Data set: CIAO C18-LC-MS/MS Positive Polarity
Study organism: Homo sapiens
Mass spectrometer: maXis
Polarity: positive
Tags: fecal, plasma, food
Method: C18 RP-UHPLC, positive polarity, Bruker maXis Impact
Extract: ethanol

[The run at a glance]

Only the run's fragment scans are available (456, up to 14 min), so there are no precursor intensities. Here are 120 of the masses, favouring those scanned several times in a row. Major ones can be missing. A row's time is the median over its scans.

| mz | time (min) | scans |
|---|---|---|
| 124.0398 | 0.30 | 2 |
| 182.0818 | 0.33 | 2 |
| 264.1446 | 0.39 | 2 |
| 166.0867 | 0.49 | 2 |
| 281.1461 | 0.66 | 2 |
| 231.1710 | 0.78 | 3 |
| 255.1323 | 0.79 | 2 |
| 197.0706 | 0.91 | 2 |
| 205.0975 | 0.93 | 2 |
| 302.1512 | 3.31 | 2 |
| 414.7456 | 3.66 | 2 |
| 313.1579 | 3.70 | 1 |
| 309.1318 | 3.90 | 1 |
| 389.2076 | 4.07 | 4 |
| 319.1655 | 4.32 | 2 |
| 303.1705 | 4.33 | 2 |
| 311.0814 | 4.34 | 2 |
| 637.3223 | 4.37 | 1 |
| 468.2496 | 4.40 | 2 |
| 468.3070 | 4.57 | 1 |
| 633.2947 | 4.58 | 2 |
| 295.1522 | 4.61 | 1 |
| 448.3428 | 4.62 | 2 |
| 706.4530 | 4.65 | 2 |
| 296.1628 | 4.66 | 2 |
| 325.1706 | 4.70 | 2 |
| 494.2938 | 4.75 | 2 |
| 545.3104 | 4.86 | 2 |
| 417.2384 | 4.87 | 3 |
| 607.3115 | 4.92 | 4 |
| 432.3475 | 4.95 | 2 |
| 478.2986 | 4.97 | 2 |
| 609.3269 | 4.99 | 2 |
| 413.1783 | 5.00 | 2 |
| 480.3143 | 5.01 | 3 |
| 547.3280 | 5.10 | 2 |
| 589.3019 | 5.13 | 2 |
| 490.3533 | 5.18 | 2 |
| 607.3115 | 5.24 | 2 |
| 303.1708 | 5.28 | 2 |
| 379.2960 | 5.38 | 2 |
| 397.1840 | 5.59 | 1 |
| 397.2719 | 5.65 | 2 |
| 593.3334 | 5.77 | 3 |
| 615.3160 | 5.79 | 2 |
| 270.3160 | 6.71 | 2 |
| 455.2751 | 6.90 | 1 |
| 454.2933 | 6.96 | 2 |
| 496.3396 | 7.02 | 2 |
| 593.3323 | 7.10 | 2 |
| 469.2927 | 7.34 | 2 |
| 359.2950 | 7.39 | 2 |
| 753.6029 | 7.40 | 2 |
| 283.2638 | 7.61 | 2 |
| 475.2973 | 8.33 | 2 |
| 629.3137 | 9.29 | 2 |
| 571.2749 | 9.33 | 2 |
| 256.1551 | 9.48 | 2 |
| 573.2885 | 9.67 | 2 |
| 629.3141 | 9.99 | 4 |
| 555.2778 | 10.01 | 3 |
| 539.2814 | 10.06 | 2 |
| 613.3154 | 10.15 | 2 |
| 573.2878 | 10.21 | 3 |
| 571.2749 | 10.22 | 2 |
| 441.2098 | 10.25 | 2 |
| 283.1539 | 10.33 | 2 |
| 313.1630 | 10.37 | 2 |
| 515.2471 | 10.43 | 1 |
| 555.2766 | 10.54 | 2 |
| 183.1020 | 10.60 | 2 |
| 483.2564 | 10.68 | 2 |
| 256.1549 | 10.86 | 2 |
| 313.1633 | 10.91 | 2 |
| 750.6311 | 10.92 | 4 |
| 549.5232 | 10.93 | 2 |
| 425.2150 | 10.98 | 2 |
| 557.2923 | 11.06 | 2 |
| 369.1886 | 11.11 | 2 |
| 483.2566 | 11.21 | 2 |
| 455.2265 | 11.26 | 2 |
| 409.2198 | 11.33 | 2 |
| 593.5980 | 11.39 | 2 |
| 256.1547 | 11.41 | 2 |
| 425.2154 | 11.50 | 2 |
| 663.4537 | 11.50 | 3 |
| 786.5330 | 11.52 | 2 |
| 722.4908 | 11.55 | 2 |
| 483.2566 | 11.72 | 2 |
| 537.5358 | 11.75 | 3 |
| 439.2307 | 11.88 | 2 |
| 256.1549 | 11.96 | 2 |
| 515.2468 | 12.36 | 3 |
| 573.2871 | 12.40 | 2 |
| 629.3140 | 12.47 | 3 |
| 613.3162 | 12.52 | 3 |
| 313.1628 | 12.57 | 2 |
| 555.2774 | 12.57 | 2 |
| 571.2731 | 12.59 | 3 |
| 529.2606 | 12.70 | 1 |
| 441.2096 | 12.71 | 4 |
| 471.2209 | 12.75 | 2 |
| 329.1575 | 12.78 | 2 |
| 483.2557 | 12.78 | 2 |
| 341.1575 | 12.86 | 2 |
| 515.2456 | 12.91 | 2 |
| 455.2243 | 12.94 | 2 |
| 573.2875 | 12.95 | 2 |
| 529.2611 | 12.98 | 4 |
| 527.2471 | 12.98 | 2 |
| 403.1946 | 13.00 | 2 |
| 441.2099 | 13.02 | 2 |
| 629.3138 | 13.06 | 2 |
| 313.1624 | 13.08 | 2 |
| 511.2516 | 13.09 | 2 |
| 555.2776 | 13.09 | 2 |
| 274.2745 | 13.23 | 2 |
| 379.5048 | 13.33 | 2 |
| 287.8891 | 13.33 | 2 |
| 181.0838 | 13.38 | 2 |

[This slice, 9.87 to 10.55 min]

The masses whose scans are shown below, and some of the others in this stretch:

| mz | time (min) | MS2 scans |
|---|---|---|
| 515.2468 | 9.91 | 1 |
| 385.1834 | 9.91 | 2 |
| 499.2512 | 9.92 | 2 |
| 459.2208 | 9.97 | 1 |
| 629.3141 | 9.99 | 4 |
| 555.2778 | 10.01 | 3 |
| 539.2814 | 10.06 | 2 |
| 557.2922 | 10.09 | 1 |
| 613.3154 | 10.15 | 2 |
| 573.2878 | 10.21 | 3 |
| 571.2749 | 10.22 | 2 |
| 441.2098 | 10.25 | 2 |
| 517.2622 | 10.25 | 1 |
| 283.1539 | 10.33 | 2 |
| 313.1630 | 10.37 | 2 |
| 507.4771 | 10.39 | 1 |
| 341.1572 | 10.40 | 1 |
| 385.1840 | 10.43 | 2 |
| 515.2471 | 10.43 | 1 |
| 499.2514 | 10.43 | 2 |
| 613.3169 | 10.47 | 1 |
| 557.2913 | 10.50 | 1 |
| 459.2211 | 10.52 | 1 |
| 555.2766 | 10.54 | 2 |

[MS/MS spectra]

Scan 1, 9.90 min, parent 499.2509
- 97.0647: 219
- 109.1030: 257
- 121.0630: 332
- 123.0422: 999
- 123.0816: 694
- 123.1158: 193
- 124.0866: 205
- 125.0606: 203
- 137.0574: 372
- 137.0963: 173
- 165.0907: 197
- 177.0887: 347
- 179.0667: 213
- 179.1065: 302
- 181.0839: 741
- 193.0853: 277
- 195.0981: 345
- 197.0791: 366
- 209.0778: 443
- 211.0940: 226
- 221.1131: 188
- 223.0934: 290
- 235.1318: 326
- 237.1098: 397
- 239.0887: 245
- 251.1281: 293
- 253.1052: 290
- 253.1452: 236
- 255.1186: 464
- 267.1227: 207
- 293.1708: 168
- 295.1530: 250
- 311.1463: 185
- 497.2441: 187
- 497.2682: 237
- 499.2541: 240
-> Tentative composition C23H40NaO10+.
Assigned peaks: m/z 97.0647 C6H9O+; m/z 109.1030 C8H13+; m/z 121.0630 C6H10NaO+; m/z 125.0606 C7H9O2+; m/z 137.0963 C9H13O+; m/z 177.0887 C9H14NaO2+; m/z 211.0940 C9H16NaO4+; m/z 223.0934 C10H16NaO4+; m/z 239.0887 C10H16NaO5+; m/z 253.1052 C11H18NaO5+; m/z 253.1452 C14H21O4+; m/z 293.1708 C15H26NaO4+; m/z 311.1463 C14H24NaO6+; m/z 499.2541 C23H40NaO10+ (precursor)

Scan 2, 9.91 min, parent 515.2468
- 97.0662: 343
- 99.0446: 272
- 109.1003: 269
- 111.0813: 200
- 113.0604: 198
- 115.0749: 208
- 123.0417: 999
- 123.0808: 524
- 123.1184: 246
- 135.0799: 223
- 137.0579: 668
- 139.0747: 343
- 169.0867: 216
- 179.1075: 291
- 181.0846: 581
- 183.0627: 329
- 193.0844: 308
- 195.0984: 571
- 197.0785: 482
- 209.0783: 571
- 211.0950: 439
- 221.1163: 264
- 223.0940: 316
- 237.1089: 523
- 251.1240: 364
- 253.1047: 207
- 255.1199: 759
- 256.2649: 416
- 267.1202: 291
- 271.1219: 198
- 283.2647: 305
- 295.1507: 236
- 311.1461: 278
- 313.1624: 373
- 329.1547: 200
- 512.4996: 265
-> Tentative composition C21H35N6O9+. The call may need more than this one scan.
Assigned peaks: m/z 97.0662 C6H9O+; m/z 99.0446 C5H7O2+; m/z 109.1003 C8H13+; m/z 111.0813 C7H11O+; m/z 113.0604 C6H9O2+; m/z 115.0749 C6H11O2+; m/z 123.1184 C9H15+; m/z 135.0799 C9H11O+; m/z 169.0867 C9H13O3+; m/z 179.1075 C11H15O2+; m/z 193.0844 C7H9N6O+

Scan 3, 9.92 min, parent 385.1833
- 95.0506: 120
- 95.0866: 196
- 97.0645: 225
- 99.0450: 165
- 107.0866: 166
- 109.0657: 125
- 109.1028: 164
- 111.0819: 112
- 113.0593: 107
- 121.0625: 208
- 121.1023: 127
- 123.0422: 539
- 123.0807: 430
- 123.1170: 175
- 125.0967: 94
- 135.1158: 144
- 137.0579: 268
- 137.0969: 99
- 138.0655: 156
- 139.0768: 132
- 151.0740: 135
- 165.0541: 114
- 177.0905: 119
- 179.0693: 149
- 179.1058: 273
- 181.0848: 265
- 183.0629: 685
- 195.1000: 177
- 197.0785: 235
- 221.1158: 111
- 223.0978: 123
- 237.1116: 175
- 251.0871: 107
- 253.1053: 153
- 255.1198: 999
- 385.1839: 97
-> By mass alone: 121.1023 C9H13+, 111.0819 C7H11O+, 109.1028 C8H13+, 107.0866 C8H11+, 95.0866 C7H11+, 95.0506 C6H7O+. Ranked ion formulas (unconfirmed): C17H30NaO8+, score 0.14. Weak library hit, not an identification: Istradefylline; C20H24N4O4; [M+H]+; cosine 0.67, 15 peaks.

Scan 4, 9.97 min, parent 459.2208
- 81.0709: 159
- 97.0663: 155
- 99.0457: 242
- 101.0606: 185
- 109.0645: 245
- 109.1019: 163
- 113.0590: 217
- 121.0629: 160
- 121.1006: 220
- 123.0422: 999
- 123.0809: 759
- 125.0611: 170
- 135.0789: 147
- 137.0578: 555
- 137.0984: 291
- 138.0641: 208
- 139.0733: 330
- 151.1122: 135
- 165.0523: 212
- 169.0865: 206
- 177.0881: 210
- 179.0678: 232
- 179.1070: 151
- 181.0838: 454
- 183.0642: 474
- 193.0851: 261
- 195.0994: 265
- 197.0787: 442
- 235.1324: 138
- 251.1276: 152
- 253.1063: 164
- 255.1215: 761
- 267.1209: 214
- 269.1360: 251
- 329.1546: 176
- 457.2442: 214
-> By mass alone: 109.1019 C8H13+, 99.0457 C5H7O2+, 97.0663 C6H9O+, 81.0709 C6H9+. No formula scored well. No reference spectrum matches.

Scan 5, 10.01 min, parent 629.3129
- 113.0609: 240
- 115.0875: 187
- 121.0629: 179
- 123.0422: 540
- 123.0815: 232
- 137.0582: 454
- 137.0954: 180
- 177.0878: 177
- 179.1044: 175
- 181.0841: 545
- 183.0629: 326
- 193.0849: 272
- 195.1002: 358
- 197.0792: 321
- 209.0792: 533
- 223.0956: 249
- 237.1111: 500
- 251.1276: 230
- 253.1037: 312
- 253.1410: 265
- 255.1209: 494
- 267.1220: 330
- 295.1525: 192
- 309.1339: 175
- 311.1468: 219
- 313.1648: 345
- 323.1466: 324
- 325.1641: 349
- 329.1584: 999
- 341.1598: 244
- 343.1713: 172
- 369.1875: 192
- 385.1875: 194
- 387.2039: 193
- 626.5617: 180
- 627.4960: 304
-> By mass alone: 115.0875 C5H11N2O+. Ranked ion formulas (unconfirmed): C29H50NaO13+, score 0.09. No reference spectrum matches.

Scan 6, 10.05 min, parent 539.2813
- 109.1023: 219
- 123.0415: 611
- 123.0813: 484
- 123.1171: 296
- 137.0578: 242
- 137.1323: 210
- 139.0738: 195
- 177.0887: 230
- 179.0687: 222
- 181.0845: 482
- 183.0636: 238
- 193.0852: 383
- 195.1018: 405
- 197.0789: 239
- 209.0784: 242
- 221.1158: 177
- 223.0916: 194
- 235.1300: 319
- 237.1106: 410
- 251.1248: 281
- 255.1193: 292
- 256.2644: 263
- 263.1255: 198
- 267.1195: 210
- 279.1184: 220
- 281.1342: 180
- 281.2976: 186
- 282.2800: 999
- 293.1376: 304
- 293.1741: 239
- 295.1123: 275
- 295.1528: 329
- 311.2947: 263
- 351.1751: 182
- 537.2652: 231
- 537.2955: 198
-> By mass alone: 109.1023 C8H13+. No formula scored well. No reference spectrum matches.

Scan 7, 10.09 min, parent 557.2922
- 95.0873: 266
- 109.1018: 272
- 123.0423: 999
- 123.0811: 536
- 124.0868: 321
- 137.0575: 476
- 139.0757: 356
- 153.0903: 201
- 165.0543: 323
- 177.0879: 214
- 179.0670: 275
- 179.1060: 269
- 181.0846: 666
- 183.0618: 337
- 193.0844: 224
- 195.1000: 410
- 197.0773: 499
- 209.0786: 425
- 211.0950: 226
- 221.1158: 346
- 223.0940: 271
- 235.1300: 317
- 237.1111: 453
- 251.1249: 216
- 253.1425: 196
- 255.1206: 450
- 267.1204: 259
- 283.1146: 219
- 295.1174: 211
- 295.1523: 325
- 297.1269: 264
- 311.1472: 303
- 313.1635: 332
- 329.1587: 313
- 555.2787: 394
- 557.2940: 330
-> By mass alone: 109.1018 C8H13+, 95.0873 C7H11+. Ranked ion formulas (unconfirmed): C26H46NaO11+, score 0.10. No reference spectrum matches.

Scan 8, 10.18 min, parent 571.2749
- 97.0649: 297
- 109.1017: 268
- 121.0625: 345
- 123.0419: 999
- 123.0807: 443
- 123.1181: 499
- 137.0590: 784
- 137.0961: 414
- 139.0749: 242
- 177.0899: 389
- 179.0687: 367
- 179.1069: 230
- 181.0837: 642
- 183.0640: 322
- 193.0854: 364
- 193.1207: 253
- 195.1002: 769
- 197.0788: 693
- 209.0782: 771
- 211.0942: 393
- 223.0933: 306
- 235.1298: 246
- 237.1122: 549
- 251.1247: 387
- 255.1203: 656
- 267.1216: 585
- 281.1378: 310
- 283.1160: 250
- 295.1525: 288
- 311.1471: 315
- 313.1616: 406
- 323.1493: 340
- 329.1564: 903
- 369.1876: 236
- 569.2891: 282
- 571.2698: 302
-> By mass alone: 123.1181 C9H15+, 109.1017 C8H13+. Ranked ion formulas (unconfirmed): C26H44NaO12+, score 0.09. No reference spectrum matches.

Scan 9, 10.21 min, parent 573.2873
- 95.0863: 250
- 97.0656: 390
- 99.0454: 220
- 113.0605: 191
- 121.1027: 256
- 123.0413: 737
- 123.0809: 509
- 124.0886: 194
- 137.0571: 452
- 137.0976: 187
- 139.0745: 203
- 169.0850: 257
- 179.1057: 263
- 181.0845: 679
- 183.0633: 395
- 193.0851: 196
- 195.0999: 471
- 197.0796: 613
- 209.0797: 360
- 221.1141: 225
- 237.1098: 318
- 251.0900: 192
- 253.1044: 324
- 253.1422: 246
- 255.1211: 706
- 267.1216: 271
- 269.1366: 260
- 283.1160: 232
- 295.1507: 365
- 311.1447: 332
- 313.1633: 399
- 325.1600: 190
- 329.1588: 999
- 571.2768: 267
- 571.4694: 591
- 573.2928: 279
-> By mass alone: 121.1027 C9H13+, 95.0863 C7H11+. Ranked ion formulas (unconfirmed): C26H46NaO12+, score 0.09. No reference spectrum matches.

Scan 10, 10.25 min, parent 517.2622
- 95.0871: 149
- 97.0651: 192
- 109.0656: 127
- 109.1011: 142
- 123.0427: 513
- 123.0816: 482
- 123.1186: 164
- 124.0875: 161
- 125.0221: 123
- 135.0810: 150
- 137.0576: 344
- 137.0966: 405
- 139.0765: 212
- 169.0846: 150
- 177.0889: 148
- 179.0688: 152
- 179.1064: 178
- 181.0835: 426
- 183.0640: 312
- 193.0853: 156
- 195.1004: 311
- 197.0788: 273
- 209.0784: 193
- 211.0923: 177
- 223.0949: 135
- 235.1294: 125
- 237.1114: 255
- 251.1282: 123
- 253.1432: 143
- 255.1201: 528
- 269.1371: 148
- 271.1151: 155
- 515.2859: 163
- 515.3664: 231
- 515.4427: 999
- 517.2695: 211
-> By mass alone: 123.1186 C9H15+, 95.0871 C7H11+. No formula scored well. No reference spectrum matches.

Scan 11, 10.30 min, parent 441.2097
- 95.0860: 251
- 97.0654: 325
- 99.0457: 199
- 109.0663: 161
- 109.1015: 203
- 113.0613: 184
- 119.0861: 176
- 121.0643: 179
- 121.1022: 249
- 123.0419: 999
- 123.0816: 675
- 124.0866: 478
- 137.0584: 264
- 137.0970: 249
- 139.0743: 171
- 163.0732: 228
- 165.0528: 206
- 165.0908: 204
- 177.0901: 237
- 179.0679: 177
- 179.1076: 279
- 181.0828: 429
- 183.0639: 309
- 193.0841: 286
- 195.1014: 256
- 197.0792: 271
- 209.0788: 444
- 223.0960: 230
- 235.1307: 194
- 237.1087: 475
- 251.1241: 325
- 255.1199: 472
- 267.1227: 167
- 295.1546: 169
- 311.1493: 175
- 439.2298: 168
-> Neutral losses: C6H10O4 to 295.1546. By mass alone: 121.1022 C9H13+, 119.0861 C9H11+, 113.0613 C6H9O2+, 109.1015 C8H13+, 109.0663 C7H9O+, 99.0457 C5H7O2+, 95.0860 C7H11+. Ranked ion formulas (unconfirmed): C20H34NaO9+, score 0.15. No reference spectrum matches.

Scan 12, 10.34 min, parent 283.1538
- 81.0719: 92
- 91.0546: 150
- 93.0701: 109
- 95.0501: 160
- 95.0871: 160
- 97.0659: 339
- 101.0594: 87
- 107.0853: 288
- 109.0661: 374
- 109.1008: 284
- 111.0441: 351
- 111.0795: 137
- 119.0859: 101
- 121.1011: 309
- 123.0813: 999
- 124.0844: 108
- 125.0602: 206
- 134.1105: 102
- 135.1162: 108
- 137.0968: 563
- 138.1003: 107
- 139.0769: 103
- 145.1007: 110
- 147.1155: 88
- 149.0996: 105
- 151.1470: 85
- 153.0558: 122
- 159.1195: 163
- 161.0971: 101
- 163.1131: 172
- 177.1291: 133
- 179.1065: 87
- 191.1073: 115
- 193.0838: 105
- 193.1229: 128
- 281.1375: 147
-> [M+H]+ of C15H22O5, probably artemisinin, CC1CCC2C(C)C(=O)OC3OC4(C)CCC1C32OO4.
Assigned peaks: m/z 91.0546 C7H7+; m/z 93.0701 C7H9+; m/z 95.0501 C6H7O+; m/z 95.0871 C7H11+; m/z 97.0659 C6H9O+; m/z 101.0594 C5H9O2+; m/z 107.0853 C8H11+; m/z 109.0661 C7H9O+; m/z 109.1008 C8H13+; m/z 111.0441 C6H7O2+; m/z 111.0795 C7H11O+; m/z 119.0859 C9H11+; m/z 121.1011 C9H13+; m/z 125.0602 C7H9O2+; m/z 135.1162 C10H15+; m/z 137.0968 C9H13O+; m/z 139.0769 C8H11O2+; m/z 145.1007 C11H13+; m/z 151.1470 C11H19+; m/z 153.0558 C8H9O3+; m/z 161.0971 C11H13O+; m/z 163.1131 C11H15O+; m/z 177.1291 C12H17O+; m/z 179.1065 C11H15O2+; m/z 191.1073 C12H15O2+; m/z 193.1229 C12H17O2+
Chance of each structure for C15H22O5 [M+H]+: artemisinin, CC1CCC2C(C)C(=O)OC3OC4(C)CCC1C32OO4: 0.70; CC1CCC2CC(=O)OC3(C)OC4(C)CCC1C23OO4: 0.05; CC1CCC23OOC(C)(O2)C2OC3(C1)C(C)C(=O)C2C: 0.04; CC1COC2OC3(C)CCC4C(C)C(=O)CC1C24OO3: 0.03; not listed: 0.18

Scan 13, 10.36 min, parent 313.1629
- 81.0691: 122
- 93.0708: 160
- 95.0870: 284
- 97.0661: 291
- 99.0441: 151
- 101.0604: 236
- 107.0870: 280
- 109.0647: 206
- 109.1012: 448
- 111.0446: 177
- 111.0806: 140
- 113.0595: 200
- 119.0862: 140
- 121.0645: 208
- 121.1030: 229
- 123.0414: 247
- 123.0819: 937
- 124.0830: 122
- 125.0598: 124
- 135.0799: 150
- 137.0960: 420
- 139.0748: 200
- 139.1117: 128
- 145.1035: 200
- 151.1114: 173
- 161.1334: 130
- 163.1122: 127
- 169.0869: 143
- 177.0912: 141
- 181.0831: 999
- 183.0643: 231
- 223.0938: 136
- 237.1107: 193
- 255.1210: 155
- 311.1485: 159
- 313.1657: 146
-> Neutral losses: C6H10O5 to 151.1114. By mass alone: 161.1334 C12H17+, 121.1030 C9H13+, 119.0862 C9H11+, 107.0870 C8H11+, 95.0870 C7H11+, 93.0708 C7H9+. Ranked ion formulas (unconfirmed): C14H26NaO6+, score 0.08. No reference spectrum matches.

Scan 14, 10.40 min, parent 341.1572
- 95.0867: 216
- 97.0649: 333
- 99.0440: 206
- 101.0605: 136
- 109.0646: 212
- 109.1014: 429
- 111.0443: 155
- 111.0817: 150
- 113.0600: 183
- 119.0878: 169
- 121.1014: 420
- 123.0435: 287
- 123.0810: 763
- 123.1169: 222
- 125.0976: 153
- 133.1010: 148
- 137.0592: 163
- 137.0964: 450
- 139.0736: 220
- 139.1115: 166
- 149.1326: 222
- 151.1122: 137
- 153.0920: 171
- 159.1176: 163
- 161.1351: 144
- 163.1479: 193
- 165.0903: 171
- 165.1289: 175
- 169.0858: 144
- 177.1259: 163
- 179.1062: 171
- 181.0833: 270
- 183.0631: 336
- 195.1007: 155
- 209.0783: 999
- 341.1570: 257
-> Tentative composition C15H26NaO7+. The call may need more than this one scan.
Assigned peaks: m/z 95.0867 C7H11+; m/z 97.0649 C6H9O+; m/z 99.0440 C5H7O2+; m/z 101.0605 C5H9O2+; m/z 109.0646 C7H9O+; m/z 109.1014 C8H13+; m/z 111.0443 C6H7O2+; m/z 111.0817 C7H11O+; m/z 113.0600 C6H9O2+; m/z 121.1014 C9H13+; m/z 123.1169 C9H15+; m/z 125.0976 C8H13O+; m/z 133.1010 C10H13+; m/z 137.0964 C9H13O+; m/z 139.0736 C6H12NaO2+; m/z 139.1115 C9H15O+; m/z 149.1326 C11H17+; m/z 151.1122 C10H15O+; m/z 153.0920 C9H13O2+; m/z 159.1176 C12H15+; m/z 163.1479 C12H19+; m/z 165.1289 C11H17O+; m/z 169.0858 C9H13O3+; m/z 177.1259 C10H18NaO+; m/z 341.1570 C15H26NaO7+ (precursor)

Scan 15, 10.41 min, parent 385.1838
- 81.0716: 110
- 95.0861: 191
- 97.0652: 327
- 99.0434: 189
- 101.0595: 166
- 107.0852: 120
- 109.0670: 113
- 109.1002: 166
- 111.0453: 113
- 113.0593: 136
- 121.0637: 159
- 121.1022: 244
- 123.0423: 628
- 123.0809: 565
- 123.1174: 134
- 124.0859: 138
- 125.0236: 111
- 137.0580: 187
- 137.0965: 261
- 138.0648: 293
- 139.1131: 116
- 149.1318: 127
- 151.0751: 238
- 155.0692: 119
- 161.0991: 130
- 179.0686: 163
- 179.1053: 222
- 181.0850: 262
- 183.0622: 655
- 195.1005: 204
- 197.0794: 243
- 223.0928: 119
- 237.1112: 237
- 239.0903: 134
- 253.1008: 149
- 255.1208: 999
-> By mass alone: 123.1174 C9H15+, 121.1022 C9H13+, 95.0861 C7H11+, 81.0716 C6H9+. Ranked ion formulas (unconfirmed): C17H30NaO8+, score 0.14. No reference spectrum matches.

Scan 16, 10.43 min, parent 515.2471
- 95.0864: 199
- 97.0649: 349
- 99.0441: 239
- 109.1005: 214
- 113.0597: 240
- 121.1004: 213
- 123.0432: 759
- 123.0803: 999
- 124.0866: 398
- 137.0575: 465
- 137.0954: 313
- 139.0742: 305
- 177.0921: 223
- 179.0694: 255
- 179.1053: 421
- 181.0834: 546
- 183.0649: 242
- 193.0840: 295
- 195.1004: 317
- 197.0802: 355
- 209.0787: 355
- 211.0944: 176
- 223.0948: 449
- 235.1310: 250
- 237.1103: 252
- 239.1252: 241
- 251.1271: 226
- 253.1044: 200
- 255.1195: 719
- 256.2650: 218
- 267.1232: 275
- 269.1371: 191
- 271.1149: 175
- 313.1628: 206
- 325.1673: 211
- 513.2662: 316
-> Tentative composition C21H35N6O9+. The call may need more than this one scan.
Assigned peaks: m/z 95.0864 C7H11+; m/z 97.0649 C6H9O+; m/z 99.0441 C5H7O2+; m/z 109.1005 C8H13+; m/z 113.0597 C6H9O2+; m/z 121.1004 C9H13+; m/z 124.0866 C6H10N3+; m/z 177.0921 C11H13O2+; m/z 179.1053 C7H11N6+

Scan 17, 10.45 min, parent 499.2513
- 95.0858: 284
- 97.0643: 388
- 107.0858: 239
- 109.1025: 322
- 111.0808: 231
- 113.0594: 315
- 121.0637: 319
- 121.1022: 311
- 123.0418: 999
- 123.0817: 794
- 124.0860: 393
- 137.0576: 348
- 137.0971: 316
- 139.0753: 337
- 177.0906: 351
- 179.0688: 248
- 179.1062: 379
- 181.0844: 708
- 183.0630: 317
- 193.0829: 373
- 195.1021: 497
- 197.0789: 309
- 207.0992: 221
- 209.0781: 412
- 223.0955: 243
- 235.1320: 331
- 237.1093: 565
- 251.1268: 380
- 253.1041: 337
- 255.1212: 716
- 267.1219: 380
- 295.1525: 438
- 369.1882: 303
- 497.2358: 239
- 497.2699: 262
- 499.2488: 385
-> Tentative composition C23H40NaO10+.
Assigned peaks: m/z 95.0858 C7H11+; m/z 107.0858 C8H11+; m/z 109.1025 C8H13+; m/z 111.0808 C7H11O+; m/z 113.0594 C6H9O2+; m/z 121.1022 C9H13+; m/z 137.0971 C9H13O+; m/z 139.0753 C8H11O2+; m/z 193.0829 C9H14NaO3+; m/z 207.0992 C10H16NaO3+; m/z 499.2488 C23H40NaO10+ (precursor)

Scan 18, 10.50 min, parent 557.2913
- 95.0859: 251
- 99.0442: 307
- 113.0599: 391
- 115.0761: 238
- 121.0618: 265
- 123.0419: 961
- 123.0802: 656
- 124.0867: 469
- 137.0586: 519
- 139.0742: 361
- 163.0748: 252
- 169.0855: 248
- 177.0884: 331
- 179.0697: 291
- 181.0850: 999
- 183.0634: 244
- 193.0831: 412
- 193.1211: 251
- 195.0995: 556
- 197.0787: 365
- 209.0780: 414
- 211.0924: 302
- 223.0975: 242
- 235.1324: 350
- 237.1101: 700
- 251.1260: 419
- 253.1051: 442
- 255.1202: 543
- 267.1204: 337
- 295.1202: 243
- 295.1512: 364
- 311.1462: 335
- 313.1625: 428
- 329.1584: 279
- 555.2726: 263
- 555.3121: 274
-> By mass alone: 95.0859 C7H11+. Ranked ion formulas (unconfirmed): C26H46NaO11+, score 0.09. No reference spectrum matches.

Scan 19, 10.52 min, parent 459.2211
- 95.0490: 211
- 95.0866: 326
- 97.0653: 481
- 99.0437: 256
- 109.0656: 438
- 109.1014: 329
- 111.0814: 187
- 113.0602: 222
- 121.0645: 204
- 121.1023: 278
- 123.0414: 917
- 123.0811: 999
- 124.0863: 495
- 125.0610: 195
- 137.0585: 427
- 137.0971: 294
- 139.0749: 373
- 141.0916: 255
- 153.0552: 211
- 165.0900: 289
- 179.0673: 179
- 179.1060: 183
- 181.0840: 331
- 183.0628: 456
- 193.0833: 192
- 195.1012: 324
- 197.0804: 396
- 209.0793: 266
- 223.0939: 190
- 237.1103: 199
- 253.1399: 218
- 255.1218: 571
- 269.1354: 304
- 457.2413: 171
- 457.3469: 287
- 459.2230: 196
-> Tentative composition C20H36NaO10+. This ion alone may not settle the call.
Assigned peaks: m/z 95.0490 C6H7O+; m/z 95.0866 C7H11+; m/z 97.0653 C6H9O+; m/z 99.0437 C5H7O2+; m/z 109.0656 C7H9O+; m/z 109.1014 C8H13+; m/z 111.0814 C7H11O+; m/z 113.0602 C6H9O2+; m/z 121.0645 C8H9O+; m/z 121.1023 C9H13+; m/z 125.0610 C7H9O2+; m/z 137.0971 C9H13O+; m/z 141.0916 C8H13O2+; m/z 153.0552 C8H9O3+; m/z 193.0833 C9H14NaO3+; m/z 223.0939 C10H16NaO4+; m/z 253.1399 C12H22NaO4+; m/z 269.1354 C12H22NaO5+; m/z 459.2230 C20H36NaO10+ (precursor)

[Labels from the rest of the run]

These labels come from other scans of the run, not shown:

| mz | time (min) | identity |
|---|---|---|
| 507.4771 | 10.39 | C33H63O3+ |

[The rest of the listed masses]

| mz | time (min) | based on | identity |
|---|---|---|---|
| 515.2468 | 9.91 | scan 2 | tentatively C21H35N6O9+ |
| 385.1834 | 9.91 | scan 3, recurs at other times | no label (perhaps background, or a peak's tail) |
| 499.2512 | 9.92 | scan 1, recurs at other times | tentatively C23H40NaO10+ (perhaps background, or a peak's tail) |
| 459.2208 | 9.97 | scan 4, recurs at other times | no label (perhaps background, or a peak's tail) |
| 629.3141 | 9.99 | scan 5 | no label |
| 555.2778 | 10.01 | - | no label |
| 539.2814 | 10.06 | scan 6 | no label |
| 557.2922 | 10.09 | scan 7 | no label |
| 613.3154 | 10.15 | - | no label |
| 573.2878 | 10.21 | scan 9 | no label |
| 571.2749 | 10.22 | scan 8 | no label |
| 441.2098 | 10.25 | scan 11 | no label |
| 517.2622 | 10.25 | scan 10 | no label |
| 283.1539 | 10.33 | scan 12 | likely artemisinin, C15H22O5 [M+H]+ |
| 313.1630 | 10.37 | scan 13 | no label |
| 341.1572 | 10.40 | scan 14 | tentatively C15H26NaO7+ |
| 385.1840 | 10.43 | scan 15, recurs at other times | no label (perhaps background, or a peak's tail) |
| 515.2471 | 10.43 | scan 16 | tentatively C21H35N6O9+ |
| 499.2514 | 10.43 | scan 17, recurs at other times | tentatively C23H40NaO10+ (perhaps background, or a peak's tail) |
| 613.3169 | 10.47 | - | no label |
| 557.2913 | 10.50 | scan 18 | no label |
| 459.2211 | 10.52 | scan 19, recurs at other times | tentatively C20H36NaO10+ (perhaps background, or a peak's tail) |
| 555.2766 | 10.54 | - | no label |